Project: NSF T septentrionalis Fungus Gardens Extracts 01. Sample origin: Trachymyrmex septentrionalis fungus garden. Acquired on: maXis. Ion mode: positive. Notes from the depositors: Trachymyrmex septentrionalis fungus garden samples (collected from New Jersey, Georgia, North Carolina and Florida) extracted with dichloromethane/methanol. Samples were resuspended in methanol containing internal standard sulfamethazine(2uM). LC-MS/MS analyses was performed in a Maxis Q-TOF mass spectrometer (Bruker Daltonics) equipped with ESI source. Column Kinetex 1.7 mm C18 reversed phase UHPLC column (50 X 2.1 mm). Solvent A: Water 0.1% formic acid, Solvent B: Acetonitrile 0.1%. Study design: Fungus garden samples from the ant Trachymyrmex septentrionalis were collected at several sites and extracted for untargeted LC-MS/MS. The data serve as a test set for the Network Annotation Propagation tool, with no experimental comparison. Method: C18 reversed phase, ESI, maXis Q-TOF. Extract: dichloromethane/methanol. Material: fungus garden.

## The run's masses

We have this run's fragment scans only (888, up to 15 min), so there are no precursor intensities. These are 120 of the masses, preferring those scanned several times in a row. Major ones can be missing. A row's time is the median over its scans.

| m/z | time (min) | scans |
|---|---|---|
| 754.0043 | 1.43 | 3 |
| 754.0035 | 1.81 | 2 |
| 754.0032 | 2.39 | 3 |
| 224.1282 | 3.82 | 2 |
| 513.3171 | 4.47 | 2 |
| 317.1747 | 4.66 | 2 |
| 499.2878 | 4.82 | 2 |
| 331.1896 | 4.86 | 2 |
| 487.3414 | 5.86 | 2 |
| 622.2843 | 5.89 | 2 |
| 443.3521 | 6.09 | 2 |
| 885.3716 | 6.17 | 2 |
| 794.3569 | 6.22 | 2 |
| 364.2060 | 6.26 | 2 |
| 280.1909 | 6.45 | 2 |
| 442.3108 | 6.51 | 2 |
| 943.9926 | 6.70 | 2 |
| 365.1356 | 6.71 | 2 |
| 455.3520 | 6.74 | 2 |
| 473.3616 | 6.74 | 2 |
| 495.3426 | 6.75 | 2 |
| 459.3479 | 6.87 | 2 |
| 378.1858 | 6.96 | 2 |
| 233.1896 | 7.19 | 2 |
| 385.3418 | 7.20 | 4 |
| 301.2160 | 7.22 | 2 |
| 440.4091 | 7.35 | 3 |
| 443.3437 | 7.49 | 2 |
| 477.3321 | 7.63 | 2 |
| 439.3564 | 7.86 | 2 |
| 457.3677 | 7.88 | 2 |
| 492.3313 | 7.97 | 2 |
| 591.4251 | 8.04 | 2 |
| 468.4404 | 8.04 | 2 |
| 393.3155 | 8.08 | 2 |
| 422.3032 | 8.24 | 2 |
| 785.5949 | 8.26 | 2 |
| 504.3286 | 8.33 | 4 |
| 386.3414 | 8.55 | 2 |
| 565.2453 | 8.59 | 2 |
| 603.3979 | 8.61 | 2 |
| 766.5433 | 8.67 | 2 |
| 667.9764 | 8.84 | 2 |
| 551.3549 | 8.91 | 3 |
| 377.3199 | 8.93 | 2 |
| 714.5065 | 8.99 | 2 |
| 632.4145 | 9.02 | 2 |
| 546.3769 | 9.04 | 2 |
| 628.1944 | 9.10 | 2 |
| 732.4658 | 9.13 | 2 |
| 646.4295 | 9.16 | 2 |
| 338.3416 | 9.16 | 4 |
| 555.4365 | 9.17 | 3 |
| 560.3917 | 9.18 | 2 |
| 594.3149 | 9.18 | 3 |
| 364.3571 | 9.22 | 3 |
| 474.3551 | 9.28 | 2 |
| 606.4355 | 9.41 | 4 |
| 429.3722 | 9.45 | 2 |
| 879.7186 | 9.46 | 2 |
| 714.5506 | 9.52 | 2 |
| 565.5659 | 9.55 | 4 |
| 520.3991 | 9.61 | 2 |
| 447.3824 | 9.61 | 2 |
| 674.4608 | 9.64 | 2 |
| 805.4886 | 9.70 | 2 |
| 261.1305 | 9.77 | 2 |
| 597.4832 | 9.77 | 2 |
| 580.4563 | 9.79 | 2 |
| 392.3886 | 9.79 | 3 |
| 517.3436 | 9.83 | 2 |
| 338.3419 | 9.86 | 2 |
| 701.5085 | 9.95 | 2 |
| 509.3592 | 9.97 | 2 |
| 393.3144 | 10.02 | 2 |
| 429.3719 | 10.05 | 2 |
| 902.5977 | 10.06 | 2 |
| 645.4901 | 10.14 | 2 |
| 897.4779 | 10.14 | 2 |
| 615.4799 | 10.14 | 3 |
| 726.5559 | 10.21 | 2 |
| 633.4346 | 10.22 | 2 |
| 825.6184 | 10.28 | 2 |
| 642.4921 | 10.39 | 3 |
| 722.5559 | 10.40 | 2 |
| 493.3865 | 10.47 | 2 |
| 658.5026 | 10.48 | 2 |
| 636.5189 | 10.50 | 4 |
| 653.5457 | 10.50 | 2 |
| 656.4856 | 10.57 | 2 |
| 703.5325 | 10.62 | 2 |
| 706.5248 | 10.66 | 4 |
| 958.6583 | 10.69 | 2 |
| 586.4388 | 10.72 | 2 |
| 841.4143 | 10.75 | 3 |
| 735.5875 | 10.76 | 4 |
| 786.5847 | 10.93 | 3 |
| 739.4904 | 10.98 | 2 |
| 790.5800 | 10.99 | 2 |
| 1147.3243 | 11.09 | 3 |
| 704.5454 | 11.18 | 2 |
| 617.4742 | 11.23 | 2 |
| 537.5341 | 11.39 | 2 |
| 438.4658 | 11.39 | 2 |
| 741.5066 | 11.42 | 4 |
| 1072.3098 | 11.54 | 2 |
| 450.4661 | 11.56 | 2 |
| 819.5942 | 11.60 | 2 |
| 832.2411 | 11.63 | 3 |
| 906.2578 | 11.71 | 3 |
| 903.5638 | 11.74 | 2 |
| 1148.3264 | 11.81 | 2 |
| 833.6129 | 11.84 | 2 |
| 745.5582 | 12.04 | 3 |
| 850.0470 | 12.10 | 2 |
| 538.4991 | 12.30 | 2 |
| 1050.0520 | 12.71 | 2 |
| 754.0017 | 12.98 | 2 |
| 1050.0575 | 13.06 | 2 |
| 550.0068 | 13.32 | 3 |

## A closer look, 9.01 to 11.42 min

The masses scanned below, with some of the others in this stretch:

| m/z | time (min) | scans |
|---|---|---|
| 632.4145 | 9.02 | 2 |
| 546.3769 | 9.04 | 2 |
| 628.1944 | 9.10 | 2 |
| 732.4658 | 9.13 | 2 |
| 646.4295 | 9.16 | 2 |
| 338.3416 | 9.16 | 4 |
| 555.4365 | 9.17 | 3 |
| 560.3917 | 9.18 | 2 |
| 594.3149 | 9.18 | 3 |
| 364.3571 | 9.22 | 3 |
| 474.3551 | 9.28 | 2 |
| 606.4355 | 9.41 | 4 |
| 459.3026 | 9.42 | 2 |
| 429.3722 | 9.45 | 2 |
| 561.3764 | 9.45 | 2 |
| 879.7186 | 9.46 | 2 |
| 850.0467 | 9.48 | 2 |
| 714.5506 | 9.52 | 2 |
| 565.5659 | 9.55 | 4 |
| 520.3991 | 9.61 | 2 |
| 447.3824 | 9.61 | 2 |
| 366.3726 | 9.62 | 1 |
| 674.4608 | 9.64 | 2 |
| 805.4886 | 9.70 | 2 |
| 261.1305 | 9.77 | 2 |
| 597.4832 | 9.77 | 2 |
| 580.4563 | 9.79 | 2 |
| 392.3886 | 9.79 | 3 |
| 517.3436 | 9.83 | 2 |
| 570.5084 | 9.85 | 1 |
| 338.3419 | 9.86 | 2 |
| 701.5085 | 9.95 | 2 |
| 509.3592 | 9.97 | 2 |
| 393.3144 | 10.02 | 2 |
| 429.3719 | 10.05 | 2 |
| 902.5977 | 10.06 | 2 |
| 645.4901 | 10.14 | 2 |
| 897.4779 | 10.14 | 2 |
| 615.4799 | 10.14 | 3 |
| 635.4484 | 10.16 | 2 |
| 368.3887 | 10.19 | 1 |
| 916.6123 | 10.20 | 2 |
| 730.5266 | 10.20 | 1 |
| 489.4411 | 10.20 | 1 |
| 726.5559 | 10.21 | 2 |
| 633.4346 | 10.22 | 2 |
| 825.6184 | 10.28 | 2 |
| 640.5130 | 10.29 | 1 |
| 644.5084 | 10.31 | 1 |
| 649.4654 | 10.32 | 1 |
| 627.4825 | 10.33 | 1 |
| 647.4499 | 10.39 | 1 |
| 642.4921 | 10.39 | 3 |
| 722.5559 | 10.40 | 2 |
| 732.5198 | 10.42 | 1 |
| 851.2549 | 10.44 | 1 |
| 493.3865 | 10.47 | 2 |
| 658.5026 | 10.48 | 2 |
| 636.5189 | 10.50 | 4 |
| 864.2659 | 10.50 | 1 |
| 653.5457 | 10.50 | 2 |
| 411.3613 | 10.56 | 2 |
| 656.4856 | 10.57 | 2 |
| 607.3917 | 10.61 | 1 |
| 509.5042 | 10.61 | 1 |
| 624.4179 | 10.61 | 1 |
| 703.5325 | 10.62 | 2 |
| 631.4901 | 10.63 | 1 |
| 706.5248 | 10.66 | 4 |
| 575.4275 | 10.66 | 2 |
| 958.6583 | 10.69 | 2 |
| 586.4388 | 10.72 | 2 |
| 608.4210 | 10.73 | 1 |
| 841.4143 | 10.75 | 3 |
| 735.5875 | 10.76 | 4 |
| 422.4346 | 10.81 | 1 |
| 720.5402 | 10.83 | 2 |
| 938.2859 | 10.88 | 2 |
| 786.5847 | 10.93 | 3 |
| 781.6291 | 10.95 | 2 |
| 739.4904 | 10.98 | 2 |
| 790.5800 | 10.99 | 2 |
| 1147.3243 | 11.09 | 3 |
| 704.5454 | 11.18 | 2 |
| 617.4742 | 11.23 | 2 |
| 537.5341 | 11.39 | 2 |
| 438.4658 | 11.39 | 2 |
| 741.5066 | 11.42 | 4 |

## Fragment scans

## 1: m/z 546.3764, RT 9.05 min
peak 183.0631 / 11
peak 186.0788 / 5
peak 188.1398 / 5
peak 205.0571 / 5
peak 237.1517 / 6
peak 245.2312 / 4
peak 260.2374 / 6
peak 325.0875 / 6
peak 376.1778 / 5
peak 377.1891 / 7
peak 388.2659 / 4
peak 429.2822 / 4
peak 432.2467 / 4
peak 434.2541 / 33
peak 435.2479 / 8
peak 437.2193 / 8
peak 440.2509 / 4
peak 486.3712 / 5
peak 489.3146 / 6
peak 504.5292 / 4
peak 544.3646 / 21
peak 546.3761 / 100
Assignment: Ion formula probably C30H53NNaO6+. This ion alone may not settle the call.

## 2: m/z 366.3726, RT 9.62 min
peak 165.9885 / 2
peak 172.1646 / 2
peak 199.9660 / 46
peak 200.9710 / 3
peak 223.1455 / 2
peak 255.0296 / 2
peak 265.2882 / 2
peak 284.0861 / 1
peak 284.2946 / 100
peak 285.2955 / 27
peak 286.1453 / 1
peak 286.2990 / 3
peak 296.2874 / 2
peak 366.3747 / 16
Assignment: Likely formula C24H47NO ([M+H]+, ion C24H48NO+). Confidence 0.93.
Chance of each structure for C24H47NO [M+H]+:
  N-cyclohexyloctadecanamide, CCCCCCCCCCCCCCCCCC(=O)NC1CCCCC1 (0.47)
  not listed (0.53)
Assigned peaks:
  284.2946 = C18H38NO+ loss of C6H10
  366.3747 = C24H48NO+ (precursor)

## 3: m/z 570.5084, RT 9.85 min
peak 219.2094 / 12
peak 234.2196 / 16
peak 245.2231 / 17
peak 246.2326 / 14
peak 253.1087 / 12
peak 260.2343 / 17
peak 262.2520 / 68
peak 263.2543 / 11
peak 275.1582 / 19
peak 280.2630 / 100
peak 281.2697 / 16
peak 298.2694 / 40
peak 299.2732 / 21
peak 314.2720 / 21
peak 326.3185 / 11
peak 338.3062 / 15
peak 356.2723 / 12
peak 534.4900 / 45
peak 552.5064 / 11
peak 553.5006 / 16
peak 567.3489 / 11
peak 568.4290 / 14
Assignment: Ion formula C34H68NO5+; adduct and structure open. Confidence 0.90.
Assigned peaks:
  262.2520 = C18H32N+
  280.2630 = C18H34NO+
  299.2732 = C22H35+
  338.3062 = C21H40NO2+
  534.4900 = C34H64NO3+ loss of 2 H2O

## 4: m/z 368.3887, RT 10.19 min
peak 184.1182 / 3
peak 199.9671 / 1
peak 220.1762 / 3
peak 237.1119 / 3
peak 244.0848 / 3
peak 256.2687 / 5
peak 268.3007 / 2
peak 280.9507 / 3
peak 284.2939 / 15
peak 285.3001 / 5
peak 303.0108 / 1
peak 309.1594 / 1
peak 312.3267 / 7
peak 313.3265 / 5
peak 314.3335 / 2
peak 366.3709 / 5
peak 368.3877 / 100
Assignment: Ion formula C24H50NO+; adduct and structure open. A better scan would help confirm this.

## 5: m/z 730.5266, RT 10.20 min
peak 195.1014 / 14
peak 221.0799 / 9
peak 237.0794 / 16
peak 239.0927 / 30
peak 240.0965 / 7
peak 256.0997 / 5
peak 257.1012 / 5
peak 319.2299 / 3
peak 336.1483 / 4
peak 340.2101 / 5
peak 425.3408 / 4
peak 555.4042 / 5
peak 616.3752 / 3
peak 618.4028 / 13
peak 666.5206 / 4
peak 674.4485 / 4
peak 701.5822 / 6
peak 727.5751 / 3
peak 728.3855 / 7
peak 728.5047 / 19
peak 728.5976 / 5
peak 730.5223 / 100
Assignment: Ion formula probably C44H68N5O4+. Confidence 0.52.
Chance of each structure for C44H67N5O4 [M+H]+:
  Ibrexafungerp, CC(C)C(C)C1(C)CCC2(C)C3CCC4C5(COCC4(C)C(OCC(C)(N)C(C)(C)C)C(n4ncnc4-c4ccncc4)C5)C3=CCC2(C)C1C(=O)O (0.46)
  not listed (0.54)
Assigned peaks:
  195.1014 = C11H15O3+
  221.0799 = C12H13O4+
  237.0794 = C15H11NO2+•
  239.0927 = C13H11N4O+
  256.0997 = C18H12N2+•
  319.2299 = C23H29N+•
  336.1483 = C23H18N3+
  340.2101 = C16H28N4O4+•
  425.3408 = C29H45O2+
  555.4042 = C36H51N4O+ loss of C8H17NO3
  618.4028 = C36H52N5O4+ loss of C8H16
  730.5223 = C44H68N5O4+ (precursor)

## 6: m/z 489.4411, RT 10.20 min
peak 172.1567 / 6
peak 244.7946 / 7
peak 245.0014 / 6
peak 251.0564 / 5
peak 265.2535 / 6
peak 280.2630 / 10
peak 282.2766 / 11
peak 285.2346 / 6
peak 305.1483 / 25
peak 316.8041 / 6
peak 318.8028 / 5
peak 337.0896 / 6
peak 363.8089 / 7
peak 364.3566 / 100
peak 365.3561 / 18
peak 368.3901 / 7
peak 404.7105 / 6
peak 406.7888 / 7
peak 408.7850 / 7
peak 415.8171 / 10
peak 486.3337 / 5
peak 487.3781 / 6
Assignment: Ion formula probably C31H57N2O2+. Confidence 0.80. Likely class: Fatty Acyls.
Assigned peaks:
  265.2535 = C18H33O+
  280.2630 = C18H34NO+
  364.3566 = C24H46NO+ loss of C7H11NO
  368.3901 = C24H50NO+ loss of C7H7NO

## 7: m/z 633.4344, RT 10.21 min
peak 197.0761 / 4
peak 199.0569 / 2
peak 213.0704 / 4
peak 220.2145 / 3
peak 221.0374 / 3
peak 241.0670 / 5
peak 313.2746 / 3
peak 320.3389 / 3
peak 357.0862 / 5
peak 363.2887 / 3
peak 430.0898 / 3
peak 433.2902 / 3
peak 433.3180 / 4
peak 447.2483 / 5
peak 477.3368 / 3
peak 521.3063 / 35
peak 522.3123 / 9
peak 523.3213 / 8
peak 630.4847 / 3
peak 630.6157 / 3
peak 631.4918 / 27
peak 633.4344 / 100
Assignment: Ion formula probably C35H62NaO8+. A better scan would help confirm this.

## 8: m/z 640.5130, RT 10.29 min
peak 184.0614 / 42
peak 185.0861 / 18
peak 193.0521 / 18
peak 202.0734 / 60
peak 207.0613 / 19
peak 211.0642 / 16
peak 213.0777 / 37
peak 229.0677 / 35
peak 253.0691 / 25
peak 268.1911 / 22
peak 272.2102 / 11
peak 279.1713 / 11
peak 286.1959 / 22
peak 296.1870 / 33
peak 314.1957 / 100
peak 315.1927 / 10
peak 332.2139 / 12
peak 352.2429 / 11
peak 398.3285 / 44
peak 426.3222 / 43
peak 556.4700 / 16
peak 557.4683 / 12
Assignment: Ion formula probably C37H70NO7+. A better scan would help confirm this.

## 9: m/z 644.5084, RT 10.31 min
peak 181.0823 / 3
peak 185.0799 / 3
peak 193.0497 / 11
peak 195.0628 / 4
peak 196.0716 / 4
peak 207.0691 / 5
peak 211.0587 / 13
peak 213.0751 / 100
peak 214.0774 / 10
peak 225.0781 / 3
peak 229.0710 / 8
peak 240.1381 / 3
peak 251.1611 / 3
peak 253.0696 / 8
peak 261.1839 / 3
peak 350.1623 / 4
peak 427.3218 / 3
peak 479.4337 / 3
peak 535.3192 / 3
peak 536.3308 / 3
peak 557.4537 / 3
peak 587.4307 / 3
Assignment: Ion formula probably C36H70NO8+. A better scan would help confirm this. Confidence 0.69.
Assigned peaks:
  193.0497 = C10H9O4+
  213.0751 = C10H13O5+
  229.0710 = C10H13O6+
  253.0696 = C12H13O6+

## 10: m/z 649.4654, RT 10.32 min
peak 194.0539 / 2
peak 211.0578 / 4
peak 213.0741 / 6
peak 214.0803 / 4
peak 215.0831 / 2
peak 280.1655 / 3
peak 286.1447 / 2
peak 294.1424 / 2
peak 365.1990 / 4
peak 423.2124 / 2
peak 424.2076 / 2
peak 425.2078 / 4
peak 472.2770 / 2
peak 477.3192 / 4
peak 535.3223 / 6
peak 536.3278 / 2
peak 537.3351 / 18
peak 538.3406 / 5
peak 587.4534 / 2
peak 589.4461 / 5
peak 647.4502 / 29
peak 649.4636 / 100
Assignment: Ion formula probably C36H66NaO8+. This ion alone may not settle the call.

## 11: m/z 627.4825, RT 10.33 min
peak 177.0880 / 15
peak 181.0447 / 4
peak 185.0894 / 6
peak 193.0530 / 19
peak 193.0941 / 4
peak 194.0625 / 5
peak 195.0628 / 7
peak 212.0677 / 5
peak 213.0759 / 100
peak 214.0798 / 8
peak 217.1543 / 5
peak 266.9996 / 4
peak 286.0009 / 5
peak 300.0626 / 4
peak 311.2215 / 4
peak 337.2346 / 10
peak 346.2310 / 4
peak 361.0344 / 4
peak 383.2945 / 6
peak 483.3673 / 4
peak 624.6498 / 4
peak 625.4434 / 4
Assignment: Ion formula probably C36H67O8+. This ion alone may not settle the call. Confidence 0.58.
Assigned peaks:
  213.0759 = C10H13O5+
  311.2215 = C18H31O4+

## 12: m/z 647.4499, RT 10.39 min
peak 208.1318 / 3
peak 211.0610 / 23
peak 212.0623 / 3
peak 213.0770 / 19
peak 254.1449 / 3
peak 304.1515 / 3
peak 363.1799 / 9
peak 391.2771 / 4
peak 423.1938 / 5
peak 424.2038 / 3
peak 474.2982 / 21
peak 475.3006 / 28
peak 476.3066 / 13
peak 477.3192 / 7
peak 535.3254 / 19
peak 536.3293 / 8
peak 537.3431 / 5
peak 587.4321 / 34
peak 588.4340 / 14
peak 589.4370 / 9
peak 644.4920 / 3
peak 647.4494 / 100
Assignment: Ion formula probably C36H64NaO8+. A better scan would help confirm this. Confidence 0.71.
Assigned peaks:
  475.3006 = C26H44NaO6+ loss of C10H20O2
  535.3254 = C28H48NaO8+ loss of C8H16
  587.4321 = C36H59O6+
  647.4494 = C36H64NaO8+ (precursor)

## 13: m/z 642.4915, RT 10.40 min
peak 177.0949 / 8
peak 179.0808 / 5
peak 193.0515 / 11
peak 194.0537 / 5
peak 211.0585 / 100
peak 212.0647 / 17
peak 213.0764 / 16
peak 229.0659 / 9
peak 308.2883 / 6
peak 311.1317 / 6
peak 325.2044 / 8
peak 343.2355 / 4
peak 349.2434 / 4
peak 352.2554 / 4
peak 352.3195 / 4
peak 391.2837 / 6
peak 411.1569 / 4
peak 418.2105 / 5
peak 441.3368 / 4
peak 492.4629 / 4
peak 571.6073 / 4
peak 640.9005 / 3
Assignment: Ion formula probably C36H68NO8+. This ion alone may not settle the call.

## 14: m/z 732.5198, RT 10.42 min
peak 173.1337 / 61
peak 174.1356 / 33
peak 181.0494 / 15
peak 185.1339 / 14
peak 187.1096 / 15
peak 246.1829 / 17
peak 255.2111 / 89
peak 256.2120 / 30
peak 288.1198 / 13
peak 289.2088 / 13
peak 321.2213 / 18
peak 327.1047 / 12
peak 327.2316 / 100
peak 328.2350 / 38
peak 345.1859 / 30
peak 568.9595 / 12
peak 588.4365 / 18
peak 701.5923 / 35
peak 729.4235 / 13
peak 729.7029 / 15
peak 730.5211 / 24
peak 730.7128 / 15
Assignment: Ion formula C46H70NO6+; adduct and structure open.

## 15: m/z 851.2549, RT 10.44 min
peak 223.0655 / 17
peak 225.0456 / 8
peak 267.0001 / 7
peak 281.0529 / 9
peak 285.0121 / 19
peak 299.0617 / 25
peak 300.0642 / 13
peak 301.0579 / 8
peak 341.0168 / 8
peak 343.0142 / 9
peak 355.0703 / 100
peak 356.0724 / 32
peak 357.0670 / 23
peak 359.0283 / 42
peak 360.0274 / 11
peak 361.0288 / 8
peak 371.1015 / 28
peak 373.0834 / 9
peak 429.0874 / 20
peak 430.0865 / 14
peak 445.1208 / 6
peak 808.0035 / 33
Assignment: Reads as siloxane background ion. Confidence 0.95.

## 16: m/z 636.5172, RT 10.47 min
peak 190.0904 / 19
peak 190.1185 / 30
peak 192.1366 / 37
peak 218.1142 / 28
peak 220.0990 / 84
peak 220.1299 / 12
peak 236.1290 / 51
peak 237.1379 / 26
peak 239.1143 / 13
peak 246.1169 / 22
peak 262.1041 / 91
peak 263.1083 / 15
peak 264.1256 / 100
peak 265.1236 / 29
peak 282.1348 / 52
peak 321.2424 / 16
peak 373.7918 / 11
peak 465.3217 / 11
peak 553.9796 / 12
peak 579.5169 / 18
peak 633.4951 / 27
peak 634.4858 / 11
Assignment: Ion formula probably C38H70NO6+. A better scan would help confirm this.

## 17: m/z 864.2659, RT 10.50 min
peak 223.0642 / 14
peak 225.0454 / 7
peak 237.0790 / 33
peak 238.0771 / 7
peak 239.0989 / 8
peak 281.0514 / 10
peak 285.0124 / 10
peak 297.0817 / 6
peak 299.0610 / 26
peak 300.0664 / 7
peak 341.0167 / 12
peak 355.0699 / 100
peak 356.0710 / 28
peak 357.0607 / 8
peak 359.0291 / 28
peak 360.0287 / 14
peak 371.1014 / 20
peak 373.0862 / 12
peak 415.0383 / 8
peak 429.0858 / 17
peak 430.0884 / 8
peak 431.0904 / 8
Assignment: Reads as siloxane background ion. Confidence 0.95.

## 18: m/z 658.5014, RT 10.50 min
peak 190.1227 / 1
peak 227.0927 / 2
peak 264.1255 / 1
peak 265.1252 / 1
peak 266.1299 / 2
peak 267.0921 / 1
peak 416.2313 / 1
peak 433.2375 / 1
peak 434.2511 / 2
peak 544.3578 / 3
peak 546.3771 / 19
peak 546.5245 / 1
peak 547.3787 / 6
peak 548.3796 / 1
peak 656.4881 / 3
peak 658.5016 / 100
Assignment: Ion formula probably C38H69NNaO6+. This ion alone may not settle the call. Confidence 0.77.
Assigned peaks:
  266.1299 = C18H18O2+•
  434.2511 = C22H37NNaO6+
  544.3578 = C30H51NNaO6+ loss of C8H18
  546.3771 = C30H53NNaO6+ loss of C8H16
  658.5016 = C38H69NNaO6+ (precursor)

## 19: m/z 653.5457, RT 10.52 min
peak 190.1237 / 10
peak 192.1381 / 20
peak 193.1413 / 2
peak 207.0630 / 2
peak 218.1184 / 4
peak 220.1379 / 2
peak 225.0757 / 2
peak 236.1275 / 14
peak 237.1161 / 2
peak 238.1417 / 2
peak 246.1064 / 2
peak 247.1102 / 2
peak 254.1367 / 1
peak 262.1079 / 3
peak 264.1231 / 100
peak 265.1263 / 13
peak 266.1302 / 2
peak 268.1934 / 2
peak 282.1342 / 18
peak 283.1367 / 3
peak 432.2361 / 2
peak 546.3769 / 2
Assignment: Ion formula probably C38H73N2O6+. This ion alone may not settle the call. Confidence 0.74.
Assigned peaks:
  192.1381 = C12H18NO+
  218.1184 = C13H16NO2+
  236.1275 = C13H18NO3+
  264.1231 = C14H18NO4+
  282.1342 = C14H20NO5+

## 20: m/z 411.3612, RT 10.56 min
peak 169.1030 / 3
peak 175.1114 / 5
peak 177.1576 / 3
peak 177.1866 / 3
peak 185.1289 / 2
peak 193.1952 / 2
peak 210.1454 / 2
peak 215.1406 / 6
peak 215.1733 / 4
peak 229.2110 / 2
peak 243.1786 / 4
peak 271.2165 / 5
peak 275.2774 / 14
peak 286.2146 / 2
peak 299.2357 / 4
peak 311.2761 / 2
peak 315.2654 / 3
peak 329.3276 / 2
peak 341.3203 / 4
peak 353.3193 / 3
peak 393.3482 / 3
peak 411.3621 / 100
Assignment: Ion formula probably C29H47O+. A better scan would help confirm this.

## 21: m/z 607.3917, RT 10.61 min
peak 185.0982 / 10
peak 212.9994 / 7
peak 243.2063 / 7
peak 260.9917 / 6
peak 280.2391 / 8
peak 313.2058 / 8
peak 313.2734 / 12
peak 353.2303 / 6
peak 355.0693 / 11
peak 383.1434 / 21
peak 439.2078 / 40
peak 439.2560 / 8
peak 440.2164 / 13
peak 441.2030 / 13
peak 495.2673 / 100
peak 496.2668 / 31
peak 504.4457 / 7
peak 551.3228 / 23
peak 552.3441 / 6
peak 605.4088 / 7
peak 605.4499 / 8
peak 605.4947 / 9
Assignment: Ion formula probably C38H56O4P+. A better scan would help confirm this.

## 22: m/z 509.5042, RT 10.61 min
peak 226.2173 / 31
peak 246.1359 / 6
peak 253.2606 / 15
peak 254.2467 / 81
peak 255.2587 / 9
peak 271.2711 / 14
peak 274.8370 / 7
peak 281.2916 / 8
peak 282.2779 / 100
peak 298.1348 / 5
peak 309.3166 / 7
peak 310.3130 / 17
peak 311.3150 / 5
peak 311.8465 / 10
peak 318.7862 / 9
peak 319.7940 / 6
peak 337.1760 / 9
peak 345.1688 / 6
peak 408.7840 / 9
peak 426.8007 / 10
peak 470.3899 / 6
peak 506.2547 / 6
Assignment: Ion formula probably C32H65N2O2+. A better scan would help confirm this. Confidence 0.73.
Assigned peaks:
  226.2173 = C14H28NO+
  254.2467 = C16H32NO+
  282.2779 = C18H36NO+

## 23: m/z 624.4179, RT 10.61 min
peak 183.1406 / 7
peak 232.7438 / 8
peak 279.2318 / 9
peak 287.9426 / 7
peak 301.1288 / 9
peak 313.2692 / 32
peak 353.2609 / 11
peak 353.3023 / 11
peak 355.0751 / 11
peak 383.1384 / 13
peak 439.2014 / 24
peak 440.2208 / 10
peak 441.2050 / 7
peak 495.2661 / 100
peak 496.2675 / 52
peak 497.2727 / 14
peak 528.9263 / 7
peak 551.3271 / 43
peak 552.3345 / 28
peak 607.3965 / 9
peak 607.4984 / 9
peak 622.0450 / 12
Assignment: Ion formula probably C38H59NO4P+. This ion alone may not settle the call. Confidence 0.77.
Assigned peaks:
  439.2014 = C26H32O4P+ loss of C12H27N
  495.2661 = C30H40O4P+ loss of C8H19N
  551.3271 = C34H48O4P+ loss of C4H11N
  552.3345 = C34H49O4P+•

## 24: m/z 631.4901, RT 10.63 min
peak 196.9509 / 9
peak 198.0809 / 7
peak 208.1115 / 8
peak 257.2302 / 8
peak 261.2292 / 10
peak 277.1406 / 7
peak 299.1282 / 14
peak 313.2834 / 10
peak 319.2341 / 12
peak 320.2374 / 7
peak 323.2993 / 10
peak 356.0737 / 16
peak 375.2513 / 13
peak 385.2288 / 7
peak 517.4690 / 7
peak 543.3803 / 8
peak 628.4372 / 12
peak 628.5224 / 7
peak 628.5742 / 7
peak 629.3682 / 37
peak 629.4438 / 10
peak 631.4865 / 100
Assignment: Ion formula probably C37H68NaO6+. This ion alone may not settle the call.

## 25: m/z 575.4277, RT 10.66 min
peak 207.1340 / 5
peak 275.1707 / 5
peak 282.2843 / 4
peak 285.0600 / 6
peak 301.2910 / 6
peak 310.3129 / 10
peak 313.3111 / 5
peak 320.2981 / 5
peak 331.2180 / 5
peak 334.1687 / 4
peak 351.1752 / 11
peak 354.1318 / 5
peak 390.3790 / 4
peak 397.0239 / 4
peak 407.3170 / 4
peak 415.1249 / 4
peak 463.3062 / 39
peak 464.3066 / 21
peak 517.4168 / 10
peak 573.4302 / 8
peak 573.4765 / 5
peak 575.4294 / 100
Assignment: Ion formula probably C33H60NaO6+. A better scan would help confirm this.

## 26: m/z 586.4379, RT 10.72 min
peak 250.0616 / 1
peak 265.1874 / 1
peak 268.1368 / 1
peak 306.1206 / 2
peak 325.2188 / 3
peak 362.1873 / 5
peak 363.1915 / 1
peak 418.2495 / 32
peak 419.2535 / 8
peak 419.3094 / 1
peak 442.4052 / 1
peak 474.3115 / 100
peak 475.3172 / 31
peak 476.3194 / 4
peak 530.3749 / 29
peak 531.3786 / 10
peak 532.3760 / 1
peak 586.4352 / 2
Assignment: Likely formula C36H60NO3P ([M+H]+, ion C36H61NO3P+). Confidence 0.82. Likely class: Benzene and substituted derivatives.
Chance of each structure for C36H60NO3P [M+H]+:
  CCCCN(CCCC)P(=O)(Oc1ccc(C(C)(C)C)cc1C(C)(C)C)Oc1ccc(C(C)(C)C)cc1C(C)(C)C (in silico) (0.11)
  CC(C)(C)c1cc(C(C)(C)C)c(OP(N)(=O)Oc2c(C(C)(C)C)cc(C(C)(C)C)cc2C(C)(C)C)c(C(C)(C)C)c1 (in silico) (0.03)
  not listed (0.86)
Assigned peaks:
  362.1873 = C20H29NO3P+
  418.2495 = C24H37NO3P+ loss of C12H24
  474.3115 = C28H45NO3P+ loss of C8H16
  530.3749 = C32H53NO3P+ loss of C4H8
  586.4352 = C36H61NO3P+ (precursor)

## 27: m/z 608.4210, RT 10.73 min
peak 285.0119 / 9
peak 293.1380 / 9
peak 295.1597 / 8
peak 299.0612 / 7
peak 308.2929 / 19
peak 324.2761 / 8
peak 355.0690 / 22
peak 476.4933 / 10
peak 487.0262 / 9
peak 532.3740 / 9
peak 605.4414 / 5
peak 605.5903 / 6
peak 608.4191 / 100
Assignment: Comes out with scan 26, and together they fit one molecule, C36H60NO3P, as [M+H]+ there and [M+Na]+ here. So this ion is probably C36H60NNaO3P+.

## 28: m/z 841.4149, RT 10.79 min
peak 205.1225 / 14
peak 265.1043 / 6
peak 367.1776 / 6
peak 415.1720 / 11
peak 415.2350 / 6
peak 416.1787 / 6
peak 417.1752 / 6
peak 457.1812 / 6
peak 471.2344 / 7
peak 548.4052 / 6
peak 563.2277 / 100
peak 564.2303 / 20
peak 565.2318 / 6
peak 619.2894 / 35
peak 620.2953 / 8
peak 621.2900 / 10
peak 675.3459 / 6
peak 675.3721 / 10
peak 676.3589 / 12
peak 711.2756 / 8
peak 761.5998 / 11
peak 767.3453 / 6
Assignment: [M+H]+ of C49H60O12; best candidate, uncertain: CC(C)(C)c1cc(CCC(=O)OCC(COC(=O)CCc2ccc(O)cc2)(COC(=O)CCc2ccc(O)cc2)COC(=O)CCc2ccc(O)cc2)cc(C(C)(C)C)c1O. Confidence 0.59. Likely class: Carboxylic acids and derivatives. A better scan would help confirm this.
Chance of each structure for C49H60O12 [M+H]+:
  CC(C)(C)c1cc(CCC(=O)OCC(COC(=O)CCc2ccc(O)cc2)(COC(=O)CCc2ccc(O)cc2)COC(=O)CCc2ccc(O)cc2)cc(C(C)(C)C)c1O (0.59)
  not listed (0.41)
Assigned peaks:
  205.1225 = C13H17O2+
  417.1752 = C19H29O10+
  457.1812 = C32H25O3+
  563.2277 = C32H35O9+
  619.2894 = C36H43O9+
  621.2900 = C32H45O12+
  675.3459 = C47H47O4+
  675.3721 = C37H55O11+ loss of C12H6O
  676.3589 = C40H52O9+•
  767.3453 = C45H51O11+ loss of C4H10O

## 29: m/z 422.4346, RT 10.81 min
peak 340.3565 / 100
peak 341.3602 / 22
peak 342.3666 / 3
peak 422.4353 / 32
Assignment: Likely N-cyclohexyldocosanamide, CCCCCCCCCCCCCCCCCCCCCC(=O)NC1CCCCC1 or a close isomer (C28H55NO, [M+H]+). Confidence 0.74. Likely class: Fatty Acyls.
Assigned peaks:
  340.3565 = C22H46NO+ loss of C6H10
  422.4353 = C28H56NO+ (precursor)

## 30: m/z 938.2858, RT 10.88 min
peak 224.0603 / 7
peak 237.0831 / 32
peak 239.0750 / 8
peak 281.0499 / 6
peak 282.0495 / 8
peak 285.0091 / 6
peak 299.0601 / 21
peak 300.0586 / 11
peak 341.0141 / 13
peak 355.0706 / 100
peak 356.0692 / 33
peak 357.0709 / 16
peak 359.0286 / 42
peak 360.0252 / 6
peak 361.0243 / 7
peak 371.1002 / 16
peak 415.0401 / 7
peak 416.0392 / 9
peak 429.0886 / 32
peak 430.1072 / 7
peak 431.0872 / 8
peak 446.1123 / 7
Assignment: Reads as siloxane background ion. Confidence 0.95.

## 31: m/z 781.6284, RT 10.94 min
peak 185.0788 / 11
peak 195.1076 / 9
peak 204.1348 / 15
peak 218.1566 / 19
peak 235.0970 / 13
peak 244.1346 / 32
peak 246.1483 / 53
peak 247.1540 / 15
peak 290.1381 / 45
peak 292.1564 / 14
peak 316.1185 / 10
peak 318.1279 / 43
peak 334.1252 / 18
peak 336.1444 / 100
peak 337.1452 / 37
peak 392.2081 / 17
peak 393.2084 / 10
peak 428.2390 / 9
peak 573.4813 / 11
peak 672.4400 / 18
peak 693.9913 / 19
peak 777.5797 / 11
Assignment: Ion formula probably C45H85N2O8+. This ion alone may not settle the call. Confidence 0.57.
Assigned peaks:
  235.0970 = C13H15O4+
  246.1483 = C15H20NO2+
  290.1381 = C16H20NO4+
  292.1564 = C19H20N2O+•
  316.1185 = C17H18NO5+
  336.1444 = C17H22NO6+
  392.2081 = C21H30NO6+
  573.4813 = C32H65N2O6+

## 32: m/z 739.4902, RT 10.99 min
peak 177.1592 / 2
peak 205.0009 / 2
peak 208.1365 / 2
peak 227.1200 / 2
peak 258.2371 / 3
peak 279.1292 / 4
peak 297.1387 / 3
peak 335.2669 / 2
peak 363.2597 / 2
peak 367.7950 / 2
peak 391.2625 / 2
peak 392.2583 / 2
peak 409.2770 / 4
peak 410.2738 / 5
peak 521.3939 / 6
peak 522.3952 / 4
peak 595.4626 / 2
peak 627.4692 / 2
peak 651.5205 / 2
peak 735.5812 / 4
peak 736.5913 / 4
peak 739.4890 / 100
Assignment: Ion formula probably C41H72O9P+. This ion alone may not settle the call.

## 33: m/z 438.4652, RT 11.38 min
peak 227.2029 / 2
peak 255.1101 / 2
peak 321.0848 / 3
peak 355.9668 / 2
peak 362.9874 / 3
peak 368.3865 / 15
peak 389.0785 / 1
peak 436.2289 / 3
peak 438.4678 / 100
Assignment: Formula candidates: C29H60NO+ 0.22. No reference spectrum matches.

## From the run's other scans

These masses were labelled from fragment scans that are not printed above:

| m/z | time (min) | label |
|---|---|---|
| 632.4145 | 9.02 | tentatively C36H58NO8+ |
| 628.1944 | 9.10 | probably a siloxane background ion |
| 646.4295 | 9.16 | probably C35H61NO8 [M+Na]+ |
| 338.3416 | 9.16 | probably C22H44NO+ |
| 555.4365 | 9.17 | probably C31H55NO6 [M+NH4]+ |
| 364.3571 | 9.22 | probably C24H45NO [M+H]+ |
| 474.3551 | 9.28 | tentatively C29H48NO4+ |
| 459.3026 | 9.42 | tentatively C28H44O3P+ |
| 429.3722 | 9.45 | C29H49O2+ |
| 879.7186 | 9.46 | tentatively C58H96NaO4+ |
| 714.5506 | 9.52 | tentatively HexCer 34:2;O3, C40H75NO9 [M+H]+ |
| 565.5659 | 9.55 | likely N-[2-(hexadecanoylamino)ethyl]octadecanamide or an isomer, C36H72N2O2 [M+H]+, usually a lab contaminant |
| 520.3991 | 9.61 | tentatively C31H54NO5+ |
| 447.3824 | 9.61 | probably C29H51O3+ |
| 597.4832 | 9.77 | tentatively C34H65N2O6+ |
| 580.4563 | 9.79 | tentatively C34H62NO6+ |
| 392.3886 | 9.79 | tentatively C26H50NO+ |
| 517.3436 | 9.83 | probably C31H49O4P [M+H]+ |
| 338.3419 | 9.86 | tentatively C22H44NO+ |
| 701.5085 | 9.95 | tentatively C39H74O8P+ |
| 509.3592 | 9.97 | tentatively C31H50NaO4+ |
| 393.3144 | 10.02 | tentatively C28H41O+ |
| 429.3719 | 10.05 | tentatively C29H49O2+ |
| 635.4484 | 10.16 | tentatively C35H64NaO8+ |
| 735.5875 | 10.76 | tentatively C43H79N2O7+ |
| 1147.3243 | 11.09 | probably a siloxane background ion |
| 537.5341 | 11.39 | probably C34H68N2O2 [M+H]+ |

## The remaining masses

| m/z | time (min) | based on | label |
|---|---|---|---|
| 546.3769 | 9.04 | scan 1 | tentatively C30H53NNaO6+ |
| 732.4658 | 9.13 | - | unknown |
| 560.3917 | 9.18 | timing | probably [M+Na]+ of the molecule that gives 555.4365 (C31H55NO6) |
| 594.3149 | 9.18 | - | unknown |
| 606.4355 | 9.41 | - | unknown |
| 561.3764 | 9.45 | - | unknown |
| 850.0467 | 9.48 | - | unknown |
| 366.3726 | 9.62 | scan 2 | probably C24H47NO [M+H]+ |
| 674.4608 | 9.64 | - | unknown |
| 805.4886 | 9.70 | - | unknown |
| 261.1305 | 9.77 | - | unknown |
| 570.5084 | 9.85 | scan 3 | C34H68NO5+ |
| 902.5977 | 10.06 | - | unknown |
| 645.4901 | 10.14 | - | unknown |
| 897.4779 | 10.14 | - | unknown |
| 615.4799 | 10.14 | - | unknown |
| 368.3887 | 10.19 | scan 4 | probably C24H50NO+ |
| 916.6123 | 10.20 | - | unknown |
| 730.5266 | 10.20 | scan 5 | tentatively C44H68N5O4+ |
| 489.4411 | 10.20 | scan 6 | tentatively C31H57N2O2+ |
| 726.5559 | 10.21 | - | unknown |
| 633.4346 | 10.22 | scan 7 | tentatively C35H62NaO8+ |
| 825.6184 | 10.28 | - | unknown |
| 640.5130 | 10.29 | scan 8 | tentatively C37H70NO7+ |
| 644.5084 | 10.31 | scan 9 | tentatively C36H70NO8+ |
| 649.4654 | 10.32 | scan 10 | tentatively C36H66NaO8+ |
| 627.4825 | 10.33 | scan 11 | tentatively C36H67O8+ |
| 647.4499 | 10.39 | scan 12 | tentatively C36H64NaO8+ |
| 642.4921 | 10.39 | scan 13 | tentatively C36H68NO8+ |
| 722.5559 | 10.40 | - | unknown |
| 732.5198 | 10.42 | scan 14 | probably C46H70NO6+ |
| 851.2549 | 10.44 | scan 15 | probably a siloxane background ion |
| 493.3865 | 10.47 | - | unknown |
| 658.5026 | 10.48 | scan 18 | tentatively C38H69NNaO6+ |
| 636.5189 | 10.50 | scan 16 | tentatively C38H70NO6+ |
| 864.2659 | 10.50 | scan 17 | probably a siloxane background ion |
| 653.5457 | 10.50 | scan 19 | tentatively C38H73N2O6+ |
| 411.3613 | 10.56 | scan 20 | tentatively C29H47O+ |
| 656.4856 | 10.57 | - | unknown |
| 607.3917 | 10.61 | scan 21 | tentatively C38H56O4P+ |
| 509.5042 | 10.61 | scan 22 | tentatively C32H65N2O2+ |
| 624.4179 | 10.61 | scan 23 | tentatively C38H59NO4P+ |
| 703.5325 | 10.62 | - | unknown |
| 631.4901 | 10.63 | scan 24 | tentatively C37H68NaO6+ |
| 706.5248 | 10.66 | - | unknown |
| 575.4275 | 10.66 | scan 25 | tentatively C33H60NaO6+ |
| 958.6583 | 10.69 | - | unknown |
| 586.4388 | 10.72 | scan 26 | probably C36H60NO3P [M+H]+ |
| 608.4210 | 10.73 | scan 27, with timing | probably [M+Na]+ of the molecule that gives 586.4388 (C36H60NO3P) |
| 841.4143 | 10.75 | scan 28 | tentatively CC(C)(C)c1cc(CCC(=O)OCC(COC(=O)CCc2ccc(O)cc2)(COC(=O)CCc2ccc(O)cc2)COC(=O)CCc2ccc(O)cc2)cc(C(C)(C)C)c1O, C49H60O12 [M+H]+, usually a lab contaminant |
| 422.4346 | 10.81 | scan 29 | likely N-cyclohexyldocosanamide or an isomer, C28H55NO [M+H]+, usually a lab contaminant |
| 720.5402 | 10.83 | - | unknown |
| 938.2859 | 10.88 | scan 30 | probably a siloxane background ion |
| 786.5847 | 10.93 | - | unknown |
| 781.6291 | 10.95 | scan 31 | tentatively C45H85N2O8+ |
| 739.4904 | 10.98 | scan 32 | tentatively C41H72O9P+ |
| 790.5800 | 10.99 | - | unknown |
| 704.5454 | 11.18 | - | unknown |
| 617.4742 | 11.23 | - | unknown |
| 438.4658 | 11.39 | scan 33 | unknown |
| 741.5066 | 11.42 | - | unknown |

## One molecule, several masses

- At 9.17 min, 2 masses probably come from one molecule, C31H55NO6: 555.4365 [M+NH4]+ and 560.3917 [M+Na]+.
- At 10.72 min, 2 masses probably come from one molecule, C36H60NO3P: 586.4388 [M+H]+ and 608.4210 [M+Na]+.